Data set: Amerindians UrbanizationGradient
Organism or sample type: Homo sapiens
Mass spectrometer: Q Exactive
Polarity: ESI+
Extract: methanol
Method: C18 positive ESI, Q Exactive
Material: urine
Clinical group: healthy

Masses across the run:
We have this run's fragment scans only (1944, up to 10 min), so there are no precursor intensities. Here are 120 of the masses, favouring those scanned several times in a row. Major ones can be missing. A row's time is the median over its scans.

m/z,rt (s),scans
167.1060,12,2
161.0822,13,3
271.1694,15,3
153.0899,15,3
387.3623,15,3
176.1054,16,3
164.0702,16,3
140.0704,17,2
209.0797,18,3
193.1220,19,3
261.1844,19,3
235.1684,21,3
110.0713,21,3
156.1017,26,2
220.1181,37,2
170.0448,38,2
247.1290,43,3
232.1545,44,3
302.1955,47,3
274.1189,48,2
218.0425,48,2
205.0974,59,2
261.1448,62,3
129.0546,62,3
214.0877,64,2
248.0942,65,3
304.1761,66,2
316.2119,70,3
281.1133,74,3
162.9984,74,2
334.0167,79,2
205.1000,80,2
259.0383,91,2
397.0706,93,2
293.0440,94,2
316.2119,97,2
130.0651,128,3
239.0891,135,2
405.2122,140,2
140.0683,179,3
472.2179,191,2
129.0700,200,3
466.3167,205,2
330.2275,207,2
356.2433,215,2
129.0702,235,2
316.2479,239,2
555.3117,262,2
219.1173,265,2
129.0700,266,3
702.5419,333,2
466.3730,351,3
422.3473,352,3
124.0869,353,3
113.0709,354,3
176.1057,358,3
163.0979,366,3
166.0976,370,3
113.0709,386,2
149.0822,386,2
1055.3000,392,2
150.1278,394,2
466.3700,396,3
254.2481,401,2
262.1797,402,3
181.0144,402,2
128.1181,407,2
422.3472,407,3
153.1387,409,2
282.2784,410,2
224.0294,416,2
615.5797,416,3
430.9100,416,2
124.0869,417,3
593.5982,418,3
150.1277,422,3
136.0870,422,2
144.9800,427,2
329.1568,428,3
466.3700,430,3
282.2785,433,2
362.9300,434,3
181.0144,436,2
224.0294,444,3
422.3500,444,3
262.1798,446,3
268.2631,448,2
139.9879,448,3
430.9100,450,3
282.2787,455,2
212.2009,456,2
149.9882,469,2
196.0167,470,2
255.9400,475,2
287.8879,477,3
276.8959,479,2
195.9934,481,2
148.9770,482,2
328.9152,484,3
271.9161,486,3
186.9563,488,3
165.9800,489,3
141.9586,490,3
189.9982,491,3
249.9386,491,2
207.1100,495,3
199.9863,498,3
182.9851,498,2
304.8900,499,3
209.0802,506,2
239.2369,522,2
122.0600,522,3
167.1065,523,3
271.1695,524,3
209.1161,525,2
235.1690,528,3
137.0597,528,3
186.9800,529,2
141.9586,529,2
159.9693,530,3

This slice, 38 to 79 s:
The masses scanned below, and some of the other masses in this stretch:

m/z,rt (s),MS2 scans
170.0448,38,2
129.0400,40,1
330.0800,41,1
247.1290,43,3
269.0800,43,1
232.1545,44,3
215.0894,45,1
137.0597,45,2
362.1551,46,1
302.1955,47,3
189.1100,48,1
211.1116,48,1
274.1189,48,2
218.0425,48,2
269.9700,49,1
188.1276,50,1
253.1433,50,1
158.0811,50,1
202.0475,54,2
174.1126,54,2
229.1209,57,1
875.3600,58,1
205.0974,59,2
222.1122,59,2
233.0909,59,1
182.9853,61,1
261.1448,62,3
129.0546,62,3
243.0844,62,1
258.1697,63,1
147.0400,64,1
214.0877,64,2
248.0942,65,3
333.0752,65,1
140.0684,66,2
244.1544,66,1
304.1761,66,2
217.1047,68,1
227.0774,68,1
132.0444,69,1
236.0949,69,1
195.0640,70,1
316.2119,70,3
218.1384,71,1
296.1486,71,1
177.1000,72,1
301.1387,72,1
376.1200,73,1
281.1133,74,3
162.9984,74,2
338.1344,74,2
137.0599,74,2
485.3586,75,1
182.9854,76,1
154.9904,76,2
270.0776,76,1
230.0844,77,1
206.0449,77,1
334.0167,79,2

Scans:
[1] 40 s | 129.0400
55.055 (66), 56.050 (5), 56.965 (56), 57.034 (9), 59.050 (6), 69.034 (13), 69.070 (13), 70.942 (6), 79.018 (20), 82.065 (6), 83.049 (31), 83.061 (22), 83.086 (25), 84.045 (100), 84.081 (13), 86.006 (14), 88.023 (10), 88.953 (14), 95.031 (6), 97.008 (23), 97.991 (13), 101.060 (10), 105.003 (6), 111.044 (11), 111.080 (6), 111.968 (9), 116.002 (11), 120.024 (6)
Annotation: Fragments with one fitting formula: 59.050 C3H7O+.

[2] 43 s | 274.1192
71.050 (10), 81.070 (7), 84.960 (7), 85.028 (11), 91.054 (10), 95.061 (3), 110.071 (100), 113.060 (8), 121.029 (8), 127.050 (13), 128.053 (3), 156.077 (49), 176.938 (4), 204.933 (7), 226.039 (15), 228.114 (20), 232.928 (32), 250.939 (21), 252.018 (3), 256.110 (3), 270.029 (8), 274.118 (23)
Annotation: [M+H]+ of C14H15N3O3; best candidate, uncertain: O=C(Cc1ccccc1)NC(Cc1cnc[nH]1)C(=O)O.
Assigned peaks:
- m/z 71.050 C4H7O+
- m/z 81.070 C6H9+
- m/z 85.028 C4H5O2+
- m/z 91.054 C7H7+
- m/z 110.071 C5H8N3+
- m/z 113.060 C6H9O2+
- m/z 121.029 C7H5O2+
- m/z 127.050 C5H7N2O2+
- m/z 156.077 C6H10N3O2+
- m/z 228.114 C13H14N3O+ (CH2O2 lost)
- m/z 274.118 C14H16N3O3+ (precursor)
Structure candidates for C14H15N3O3 [M+H]+, most likely first:
- O=C(Cc1ccccc1)NC(Cc1cnc[nH]1)C(=O)O: 0.58
- something else: 0.42

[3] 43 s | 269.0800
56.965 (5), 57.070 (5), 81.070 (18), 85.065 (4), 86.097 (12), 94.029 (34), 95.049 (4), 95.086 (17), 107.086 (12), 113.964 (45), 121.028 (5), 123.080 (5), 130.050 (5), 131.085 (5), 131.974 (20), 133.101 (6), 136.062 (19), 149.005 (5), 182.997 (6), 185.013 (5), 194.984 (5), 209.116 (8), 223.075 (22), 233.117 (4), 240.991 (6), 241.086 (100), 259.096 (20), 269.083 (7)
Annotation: Ranked ion formulas (unconfirmed): C8H17N2O6S+, score 0.41. Losses from the precursor: CO to 241.086, CH2O2 to 223.075. Fragments with one fitting formula: 133.101 C10H13+, 107.086 C8H11+, 95.086 C7H11+, 86.097 C5H12N+, 81.070 C6H9+, 57.070 C4H9+.

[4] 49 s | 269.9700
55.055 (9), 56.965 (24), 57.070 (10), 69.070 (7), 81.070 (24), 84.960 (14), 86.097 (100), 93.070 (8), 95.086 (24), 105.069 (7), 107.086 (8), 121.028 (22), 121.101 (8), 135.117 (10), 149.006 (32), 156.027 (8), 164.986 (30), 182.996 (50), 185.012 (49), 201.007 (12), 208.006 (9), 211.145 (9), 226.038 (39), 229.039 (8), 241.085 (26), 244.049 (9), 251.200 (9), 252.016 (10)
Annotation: Fragments with one fitting formula: 69.070 C5H9+, 57.070 C4H9+, 55.055 C4H7+.

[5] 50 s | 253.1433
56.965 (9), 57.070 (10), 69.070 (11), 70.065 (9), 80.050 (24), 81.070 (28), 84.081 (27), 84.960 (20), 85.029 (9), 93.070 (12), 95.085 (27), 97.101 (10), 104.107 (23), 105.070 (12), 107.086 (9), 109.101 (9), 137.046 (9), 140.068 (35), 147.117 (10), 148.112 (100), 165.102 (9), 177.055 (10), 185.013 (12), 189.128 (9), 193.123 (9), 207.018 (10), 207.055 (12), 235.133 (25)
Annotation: Losses from the precursor: H2O to 235.133. Fragments with one fitting formula: 148.112 C10H14N+, 147.117 C11H15+, 109.101 C8H13+, 107.086 C8H11+, 105.070 C8H9+, 104.107 C5H14NO+, 97.101 C7H13+, 95.085 C7H11+, 93.070 C7H9+, 85.029 C4H5O2+, 84.081 C5H10N+, 81.070 C6H9+, 80.050 C5H6N+, 70.065 C4H8N+, 69.070 C5H9+, 57.070 C4H9+. Commonly read as 104.107 (choline), 84.081 (lysine or pipecolate immonium), though other structures fit.

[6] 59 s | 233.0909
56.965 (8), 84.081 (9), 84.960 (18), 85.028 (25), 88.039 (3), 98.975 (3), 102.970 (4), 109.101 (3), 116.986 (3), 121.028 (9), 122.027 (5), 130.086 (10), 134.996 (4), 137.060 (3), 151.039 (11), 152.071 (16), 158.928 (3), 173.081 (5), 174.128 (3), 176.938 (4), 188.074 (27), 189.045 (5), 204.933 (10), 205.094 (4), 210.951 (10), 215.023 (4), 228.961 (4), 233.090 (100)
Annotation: Best ion formula, uncertain: C10H14N2NaO3+. This ion alone may not settle the call.

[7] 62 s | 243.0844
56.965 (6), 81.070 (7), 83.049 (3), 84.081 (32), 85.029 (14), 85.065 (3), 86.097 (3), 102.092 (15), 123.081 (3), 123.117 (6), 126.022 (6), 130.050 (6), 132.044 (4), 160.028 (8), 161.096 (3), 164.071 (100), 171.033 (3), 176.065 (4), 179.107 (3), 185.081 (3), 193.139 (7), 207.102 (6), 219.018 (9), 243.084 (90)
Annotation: Fragments with one fitting formula: 85.029 C4H5O2+, 84.081 C5H10N+, 81.070 C6H9+. Commonly read as 84.081 (lysine or pipecolate immonium), though other structures fit.

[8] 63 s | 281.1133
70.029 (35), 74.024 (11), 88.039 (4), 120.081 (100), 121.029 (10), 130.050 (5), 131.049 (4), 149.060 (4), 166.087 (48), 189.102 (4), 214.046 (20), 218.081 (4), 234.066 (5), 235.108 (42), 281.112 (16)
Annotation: [M+H]+ of C13H16N2O5; best candidate, uncertain: beta-aspartyl-phenylalanine, NC(CC(=O)NC(Cc1ccccc1)C(=O)O)C(=O)O.
Assigned peaks:
- m/z 70.029 C3H4NO+
- m/z 74.024 C2H4NO2+
- m/z 88.039 C3H6NO2+
- m/z 120.081 C8H10N+
- m/z 121.029 C7H5O2+
- m/z 130.050 C5H8NO3+
- m/z 131.049 C9H7O+
- m/z 149.060 C9H9O2+
- m/z 166.087 C9H12NO2+
- m/z 189.102 C11H13N2O+ (C2H4O4 lost)
- m/z 235.108 C12H15N2O3+ (CH2O2 lost)
- m/z 281.112 C13H17N2O5+ (precursor)
Structure candidates for C13H16N2O5 [M+H]+, most likely first:
- beta-aspartyl-phenylalanine, NC(CC(=O)NC(Cc1ccccc1)C(=O)O)C(=O)O: 0.60
- Asp-Phe, NC(CC(=O)O)C(=O)NC(Cc1ccccc1)C(=O)O: 0.05
- something else: 0.35

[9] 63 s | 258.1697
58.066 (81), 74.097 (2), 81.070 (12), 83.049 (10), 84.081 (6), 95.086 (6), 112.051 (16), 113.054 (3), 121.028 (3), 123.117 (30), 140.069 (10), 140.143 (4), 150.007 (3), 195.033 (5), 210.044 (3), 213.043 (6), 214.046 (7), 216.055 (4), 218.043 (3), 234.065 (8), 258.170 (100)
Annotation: Best ion formula, uncertain: C13H24NO4+.
Assigned peaks:
- m/z 58.066 C3H8N+
- m/z 81.070 C6H9+
- m/z 83.049 C5H7O+
- m/z 84.081 C5H10N+
- m/z 95.086 C7H11+
- m/z 123.117 C9H15+
- m/z 140.143 C9H18N+
- m/z 258.170 C13H24NO4+ (precursor)
Structure candidates for C13H23NO4 [M+H]+, most likely first:
- 4-oxo-4-(2,2,6,6-tetramethylpiperidin-4-yl)oxybutanoic acid, CC1(C)CC(OC(=O)CCC(=O)O)CC(C)(C)N1: 0.43
- something else: 0.57

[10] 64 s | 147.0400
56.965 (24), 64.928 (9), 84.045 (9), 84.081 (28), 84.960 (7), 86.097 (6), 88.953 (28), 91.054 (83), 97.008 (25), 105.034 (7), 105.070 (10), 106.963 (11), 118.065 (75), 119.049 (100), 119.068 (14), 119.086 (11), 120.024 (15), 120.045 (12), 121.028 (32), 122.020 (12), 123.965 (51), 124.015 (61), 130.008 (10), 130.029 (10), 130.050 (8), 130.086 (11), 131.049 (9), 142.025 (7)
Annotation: Fragments with one fitting formula: 91.054 C7H7+, 84.045 C4H6NO+. Commonly read as 91.054 (benzyl or tropylium), though other structures fit.

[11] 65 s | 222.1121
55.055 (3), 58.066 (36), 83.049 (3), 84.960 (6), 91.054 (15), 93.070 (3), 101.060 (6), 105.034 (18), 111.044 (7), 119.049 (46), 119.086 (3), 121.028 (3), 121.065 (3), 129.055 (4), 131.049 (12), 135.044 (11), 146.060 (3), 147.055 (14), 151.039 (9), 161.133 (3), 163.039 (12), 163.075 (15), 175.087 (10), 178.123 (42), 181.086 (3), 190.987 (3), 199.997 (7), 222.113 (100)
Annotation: Likely formula C12H16NO3 ([M]+, ion C12H16NO3+).
Assigned peaks:
- m/z 55.055 C4H7+
- m/z 58.066 C3H8N+
- m/z 83.049 C5H7O+
- m/z 91.054 C7H7+
- m/z 93.070 C7H9+
- m/z 101.060 C5H9O2+
- m/z 105.034 C7H5O+
- m/z 111.044 C6H7O2+
- m/z 119.049 C8H7O+
- m/z 119.086 C9H11+
- m/z 121.028 C7H5O2+
- m/z 121.065 C8H9O+
- m/z 129.055 C6H9O3+ (C6H7N lost)
- m/z 131.049 C9H7O+ (C3H9NO2 lost)
- m/z 135.044 C8H7O2+ (C4H9NO lost)
- m/z 146.060 C9H8NO+ (C3H8O2 lost)
- m/z 151.039 C8H7O3+ (C4H9N lost)
- m/z 163.039 C9H7O3+ (C3H9N lost)
- m/z 163.075 C10H11O2+ (C2H5NO lost)
- m/z 178.123 C11H16NO+ (CO2 lost)
- m/z 181.086 C10H13O3+ (C2H3N lost)
- m/z 222.113 C12H16NO3+ (precursor)
Structure candidates for C12H16NO3 [M]+, most likely first:
- C[N+](C)(C)C(C(=O)O)C(=O)c1ccccc1 (in silico): 0.17
- something else: 0.83

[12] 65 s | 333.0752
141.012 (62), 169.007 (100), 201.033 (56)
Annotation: Likely COC(=O)Cc1cn(C2OC(CO)C(O)C2O)c(=S)[nH]c1=O (C12H16N2O7S, [M+H]+).
Assigned peaks:
- m/z 141.012 C5H5N2OS+
- m/z 169.007 C6H5N2O2S+
- m/z 201.033 C7H9N2O3S+ from *n1cc(CC(=O)OC)c(=O)[nH]c1=S
Structure candidates, most likely first:
- COC(=O)Cc1cn(C2OC(CO)C(O)C2O)c(=S)[nH]c1=O as [M+H]+: 0.74
- COC(=O)CSc1[nH]c(=O)cc[n+]1C1OC(CO)C(O)C1O as [M+H]+: 0.04
- something else: 0.22

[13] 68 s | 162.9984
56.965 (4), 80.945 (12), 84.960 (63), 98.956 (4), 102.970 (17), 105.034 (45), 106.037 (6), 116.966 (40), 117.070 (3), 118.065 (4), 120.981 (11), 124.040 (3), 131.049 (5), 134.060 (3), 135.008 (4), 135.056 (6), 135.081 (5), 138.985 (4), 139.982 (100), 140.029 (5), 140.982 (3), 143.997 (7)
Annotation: Reads as inorganic or metal-containing ion. This scan alone may not settle the call.

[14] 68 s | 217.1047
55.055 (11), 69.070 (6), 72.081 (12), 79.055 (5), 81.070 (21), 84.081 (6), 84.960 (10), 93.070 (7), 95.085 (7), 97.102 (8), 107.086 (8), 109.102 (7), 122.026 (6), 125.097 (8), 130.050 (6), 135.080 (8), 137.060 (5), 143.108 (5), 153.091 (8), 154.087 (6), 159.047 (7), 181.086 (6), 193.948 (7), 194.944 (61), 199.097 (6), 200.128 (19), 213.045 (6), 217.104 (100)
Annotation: Best ion formula, uncertain: C8H18NaO5+. This spectrum alone may not be enough to confirm it.

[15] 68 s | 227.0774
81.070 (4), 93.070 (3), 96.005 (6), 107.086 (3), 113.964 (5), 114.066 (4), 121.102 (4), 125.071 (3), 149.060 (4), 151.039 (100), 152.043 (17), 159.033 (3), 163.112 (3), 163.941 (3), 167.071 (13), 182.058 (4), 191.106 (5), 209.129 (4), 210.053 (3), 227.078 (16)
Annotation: [M+Na]+ of C11H12N2O2; probably Tryptophan, NC(Cc1c[nH]c2ccccc12)C(=O)O or a near isomer.
Assigned peaks:
- m/z 81.070 C6H9+
- m/z 96.005 C2H3NNaO2+
- m/z 151.039 C9H6NNa+•
- m/z 167.071 C10H10NNa+•
- m/z 182.058 C10H9NNaO+ (CH3NO lost)
- m/z 227.078 C11H12N2NaO2+ (precursor)
Structure candidates for C11H12N2O2 [M+Na]+, most likely first:
- Tryptophan, NC(Cc1c[nH]c2ccccc12)C(=O)O: 0.42
- something else: 0.58

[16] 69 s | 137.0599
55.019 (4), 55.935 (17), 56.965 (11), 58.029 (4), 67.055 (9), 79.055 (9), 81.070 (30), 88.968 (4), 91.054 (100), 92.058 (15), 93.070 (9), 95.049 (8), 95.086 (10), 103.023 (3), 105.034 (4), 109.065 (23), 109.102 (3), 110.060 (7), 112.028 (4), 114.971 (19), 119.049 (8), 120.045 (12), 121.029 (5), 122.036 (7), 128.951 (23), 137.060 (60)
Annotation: Likely formula C8H8O2 ([M+H]+, ion C8H9O2+).
Assigned peaks:
- m/z 67.055 C5H7+ (C3H2O2 lost)
- m/z 79.055 C6H7+ (C2H2O2 lost)
- m/z 81.070 C6H9+ (C2O2 lost)
- m/z 91.054 C7H7+ (CH2O2 lost)
- m/z 93.070 C7H9+ (CO2 lost)
- m/z 95.049 C6H7O+ (C2H2O lost)
- m/z 109.065 C7H9O+ (CO lost)
- m/z 119.049 C8H7O+ (H2O lost)
- m/z 121.029 C7H5O2+ (CH4 lost)
- m/z 137.060 C8H9O2+ (precursor)
Structure candidates for C8H8O2 [M+H]+, most likely first:
- 4-ethylcyclohexa-3,5-diene-1,2-dione, CCC1=CC(=O)C(=O)C=C1: 0.05
- 3-ethylcyclohexa-3,5-diene-1,2-dione, CCC1=CC=CC(=O)C1=O: 0.05
- 2,6-Dimethylbenzoquinone, CC1=CC(=O)C=C(C)C1=O: 0.04
- something else: 0.86

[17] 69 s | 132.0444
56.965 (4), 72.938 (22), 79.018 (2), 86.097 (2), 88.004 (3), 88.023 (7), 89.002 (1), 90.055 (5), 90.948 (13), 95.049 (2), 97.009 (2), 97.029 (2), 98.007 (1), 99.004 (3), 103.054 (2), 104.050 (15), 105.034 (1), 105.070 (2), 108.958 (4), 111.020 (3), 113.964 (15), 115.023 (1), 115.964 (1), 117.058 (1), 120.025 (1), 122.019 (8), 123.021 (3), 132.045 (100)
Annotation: The ion is C8H6NO+. This ion alone may not settle the call.

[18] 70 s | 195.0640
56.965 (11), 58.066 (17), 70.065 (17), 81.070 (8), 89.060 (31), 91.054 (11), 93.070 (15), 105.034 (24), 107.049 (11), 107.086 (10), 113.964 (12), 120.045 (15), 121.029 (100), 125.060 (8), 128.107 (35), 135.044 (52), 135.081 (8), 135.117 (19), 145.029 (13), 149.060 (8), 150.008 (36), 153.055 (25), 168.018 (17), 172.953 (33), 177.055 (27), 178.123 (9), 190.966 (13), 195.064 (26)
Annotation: Losses from the precursor: C2H4O2 to 135.044. Fragments with one fitting formula: 153.055 C8H9O3+, 107.086 C8H11+, 93.070 C7H9+, 91.054 C7H7+, 89.060 C4H9O2+, 81.070 C6H9+, 58.066 C3H8N+. Commonly read as 89.060 (polyethylene glycol unit), though other structures fit.

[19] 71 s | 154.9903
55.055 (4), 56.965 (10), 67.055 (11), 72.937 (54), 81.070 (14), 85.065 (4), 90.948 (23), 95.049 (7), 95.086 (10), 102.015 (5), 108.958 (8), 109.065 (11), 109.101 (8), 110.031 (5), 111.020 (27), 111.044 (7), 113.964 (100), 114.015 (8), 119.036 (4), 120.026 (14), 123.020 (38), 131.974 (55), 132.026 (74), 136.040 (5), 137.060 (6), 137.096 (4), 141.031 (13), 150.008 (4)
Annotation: Likely iron adduct ion: FeC4H7N2O+. This scan alone may not settle the call.

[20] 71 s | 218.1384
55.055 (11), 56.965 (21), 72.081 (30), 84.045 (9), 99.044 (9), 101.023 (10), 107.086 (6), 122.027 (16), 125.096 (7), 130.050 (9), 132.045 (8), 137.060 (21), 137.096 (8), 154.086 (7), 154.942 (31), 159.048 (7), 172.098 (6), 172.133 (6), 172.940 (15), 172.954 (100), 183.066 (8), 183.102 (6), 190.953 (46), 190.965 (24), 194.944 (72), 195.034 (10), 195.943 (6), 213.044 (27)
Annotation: Best ion formula, uncertain: C10H20NO4+. Some main peaks are unassigned, so the spectrum may be mixed.

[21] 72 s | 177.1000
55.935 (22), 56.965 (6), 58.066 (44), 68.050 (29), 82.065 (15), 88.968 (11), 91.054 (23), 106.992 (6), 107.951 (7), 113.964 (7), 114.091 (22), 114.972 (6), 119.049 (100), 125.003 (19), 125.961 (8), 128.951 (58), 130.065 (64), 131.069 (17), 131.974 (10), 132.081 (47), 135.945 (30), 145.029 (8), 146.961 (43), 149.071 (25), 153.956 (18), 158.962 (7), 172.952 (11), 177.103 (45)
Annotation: Best ion formula, uncertain: C8H14N2NaO+. This ion alone may not settle the call. Some main peaks are unassigned, so the spectrum may be mixed.

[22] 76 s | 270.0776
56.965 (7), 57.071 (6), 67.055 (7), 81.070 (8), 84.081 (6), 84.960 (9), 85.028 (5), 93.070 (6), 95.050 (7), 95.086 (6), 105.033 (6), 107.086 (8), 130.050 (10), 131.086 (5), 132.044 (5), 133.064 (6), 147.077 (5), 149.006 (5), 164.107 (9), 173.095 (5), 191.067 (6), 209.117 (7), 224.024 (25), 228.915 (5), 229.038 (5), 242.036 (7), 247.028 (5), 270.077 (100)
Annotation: The ion is C10H17NNaO4S+. This ion alone may not settle the call.
Assigned peaks:
- m/z 57.071 C4H9+
- m/z 67.055 C5H7+
- m/z 81.070 C6H9+
- m/z 84.081 C5H10N+
- m/z 85.028 C4H5O2+
- m/z 93.070 C7H9+
- m/z 95.050 C6H7O+
- m/z 95.086 C7H11+
- m/z 105.033 C7H5O+
- m/z 107.086 C8H11+
- m/z 130.050 C5H8NO3+
- m/z 131.086 C10H11+
- m/z 132.044 C8H6NO+
- m/z 133.064 C9H9O+
- m/z 149.006 C8H5OS+
- m/z 164.107 C10H14NO+
- m/z 173.095 C10H14NaO+ (H3NO3S lost)
- m/z 191.067 C9H12NaO3+ (CH5NOS lost)
- m/z 270.077 C10H17NNaO4S+ (precursor)

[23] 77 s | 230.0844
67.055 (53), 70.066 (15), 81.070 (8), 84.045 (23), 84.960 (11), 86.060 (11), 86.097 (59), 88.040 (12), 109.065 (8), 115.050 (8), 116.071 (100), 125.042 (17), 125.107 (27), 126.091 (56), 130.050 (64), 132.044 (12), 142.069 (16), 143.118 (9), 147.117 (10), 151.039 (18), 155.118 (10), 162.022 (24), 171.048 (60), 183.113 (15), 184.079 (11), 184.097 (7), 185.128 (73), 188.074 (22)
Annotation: Best ion formula, uncertain: C10H16NO3S+.
Assigned peaks:
- m/z 67.055 C5H7+
- m/z 70.066 C4H8N+
- m/z 81.070 C6H9+
- m/z 84.045 C4H6NO+
- m/z 86.060 C4H8NO+
- m/z 86.097 C5H12N+
- m/z 88.040 C3H6NO2+
- m/z 109.065 C7H9O+
- m/z 116.071 C5H10NO2+
- m/z 125.042 C7H9S+
- m/z 126.091 C7H12NO+
- m/z 130.050 C5H8NO3+
- m/z 132.044 C8H6NO+
- m/z 142.069 C7H12NS+ (C3H4O3 lost)
- m/z 151.039 C8H7O3+
- m/z 162.022 C5H8NO3S+ (C5H8 lost)
- m/z 171.048 C8H11O2S+ (C2H5NO lost)
- m/z 184.079 C9H14NOS+ (CH2O2 lost)
- m/z 184.097 C9H14NO3+ (CH2S lost)
- m/z 188.074 C8H14NO2S+ (C2H2O lost)

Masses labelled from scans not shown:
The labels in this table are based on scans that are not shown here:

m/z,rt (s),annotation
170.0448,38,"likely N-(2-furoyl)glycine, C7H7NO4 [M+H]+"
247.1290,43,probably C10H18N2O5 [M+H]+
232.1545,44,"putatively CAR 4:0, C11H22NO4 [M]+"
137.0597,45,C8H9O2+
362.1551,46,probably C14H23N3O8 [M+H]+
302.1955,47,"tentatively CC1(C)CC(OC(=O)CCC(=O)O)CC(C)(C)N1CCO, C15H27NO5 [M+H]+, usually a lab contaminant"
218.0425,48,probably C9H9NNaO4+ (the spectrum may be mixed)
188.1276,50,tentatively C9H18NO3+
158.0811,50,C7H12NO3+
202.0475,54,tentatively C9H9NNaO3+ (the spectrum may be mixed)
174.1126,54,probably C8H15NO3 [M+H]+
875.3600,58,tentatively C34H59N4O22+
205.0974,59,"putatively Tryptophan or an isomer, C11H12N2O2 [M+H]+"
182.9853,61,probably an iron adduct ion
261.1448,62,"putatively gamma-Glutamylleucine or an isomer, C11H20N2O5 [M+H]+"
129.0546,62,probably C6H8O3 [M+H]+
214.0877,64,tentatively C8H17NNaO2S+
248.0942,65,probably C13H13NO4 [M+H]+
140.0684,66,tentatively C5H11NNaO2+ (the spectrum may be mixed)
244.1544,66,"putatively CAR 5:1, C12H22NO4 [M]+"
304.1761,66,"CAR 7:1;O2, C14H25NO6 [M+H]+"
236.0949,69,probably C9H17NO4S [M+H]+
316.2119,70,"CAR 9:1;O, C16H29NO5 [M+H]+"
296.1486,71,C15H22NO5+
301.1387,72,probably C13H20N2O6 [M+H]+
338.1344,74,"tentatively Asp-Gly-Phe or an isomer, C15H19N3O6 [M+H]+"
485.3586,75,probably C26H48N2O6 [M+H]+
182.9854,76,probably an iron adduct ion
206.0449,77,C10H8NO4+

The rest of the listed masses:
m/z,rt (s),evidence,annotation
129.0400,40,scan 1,unassigned
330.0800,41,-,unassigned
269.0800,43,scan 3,unassigned
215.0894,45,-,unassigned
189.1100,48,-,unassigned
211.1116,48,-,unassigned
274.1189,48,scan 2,"tentatively O=C(Cc1ccccc1)NC(Cc1cnc[nH]1)C(=O)O, C14H15N3O3 [M+H]+"
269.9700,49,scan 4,unassigned
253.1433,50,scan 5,unassigned
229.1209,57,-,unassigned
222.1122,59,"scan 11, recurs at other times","probably C12H16NO3 [M]+ (perhaps background, or a peak's tail)"
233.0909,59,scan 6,tentatively C10H14N2NaO3+
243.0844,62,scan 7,unassigned
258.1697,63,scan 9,tentatively C13H24NO4+
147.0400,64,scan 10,unassigned
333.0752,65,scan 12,"likely COC(=O)Cc1cn(C2OC(CO)C(O)C2O)c(=S)[nH]c1=O, C12H16N2O7S [M+H]+"
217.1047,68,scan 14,tentatively C8H18NaO5+
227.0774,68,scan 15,"likely Tryptophan or an isomer, C11H12N2O2 [M+Na]+"
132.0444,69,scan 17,probably C8H6NO+
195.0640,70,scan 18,unassigned
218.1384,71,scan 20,tentatively C10H20NO4+ (the spectrum may be mixed)
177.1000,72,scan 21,tentatively C8H14N2NaO+ (the spectrum may be mixed)
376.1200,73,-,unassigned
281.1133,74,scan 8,"tentatively beta-aspartyl-phenylalanine, C13H16N2O5 [M+H]+"
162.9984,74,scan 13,probably an inorganic or metal-containing ion
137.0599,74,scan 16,probably C8H8O2 [M+H]+
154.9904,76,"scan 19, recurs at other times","probably an iron adduct ion (perhaps background, or a peak's tail)"
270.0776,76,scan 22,probably C10H17NNaO4S+
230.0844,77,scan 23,tentatively C10H16NO3S+
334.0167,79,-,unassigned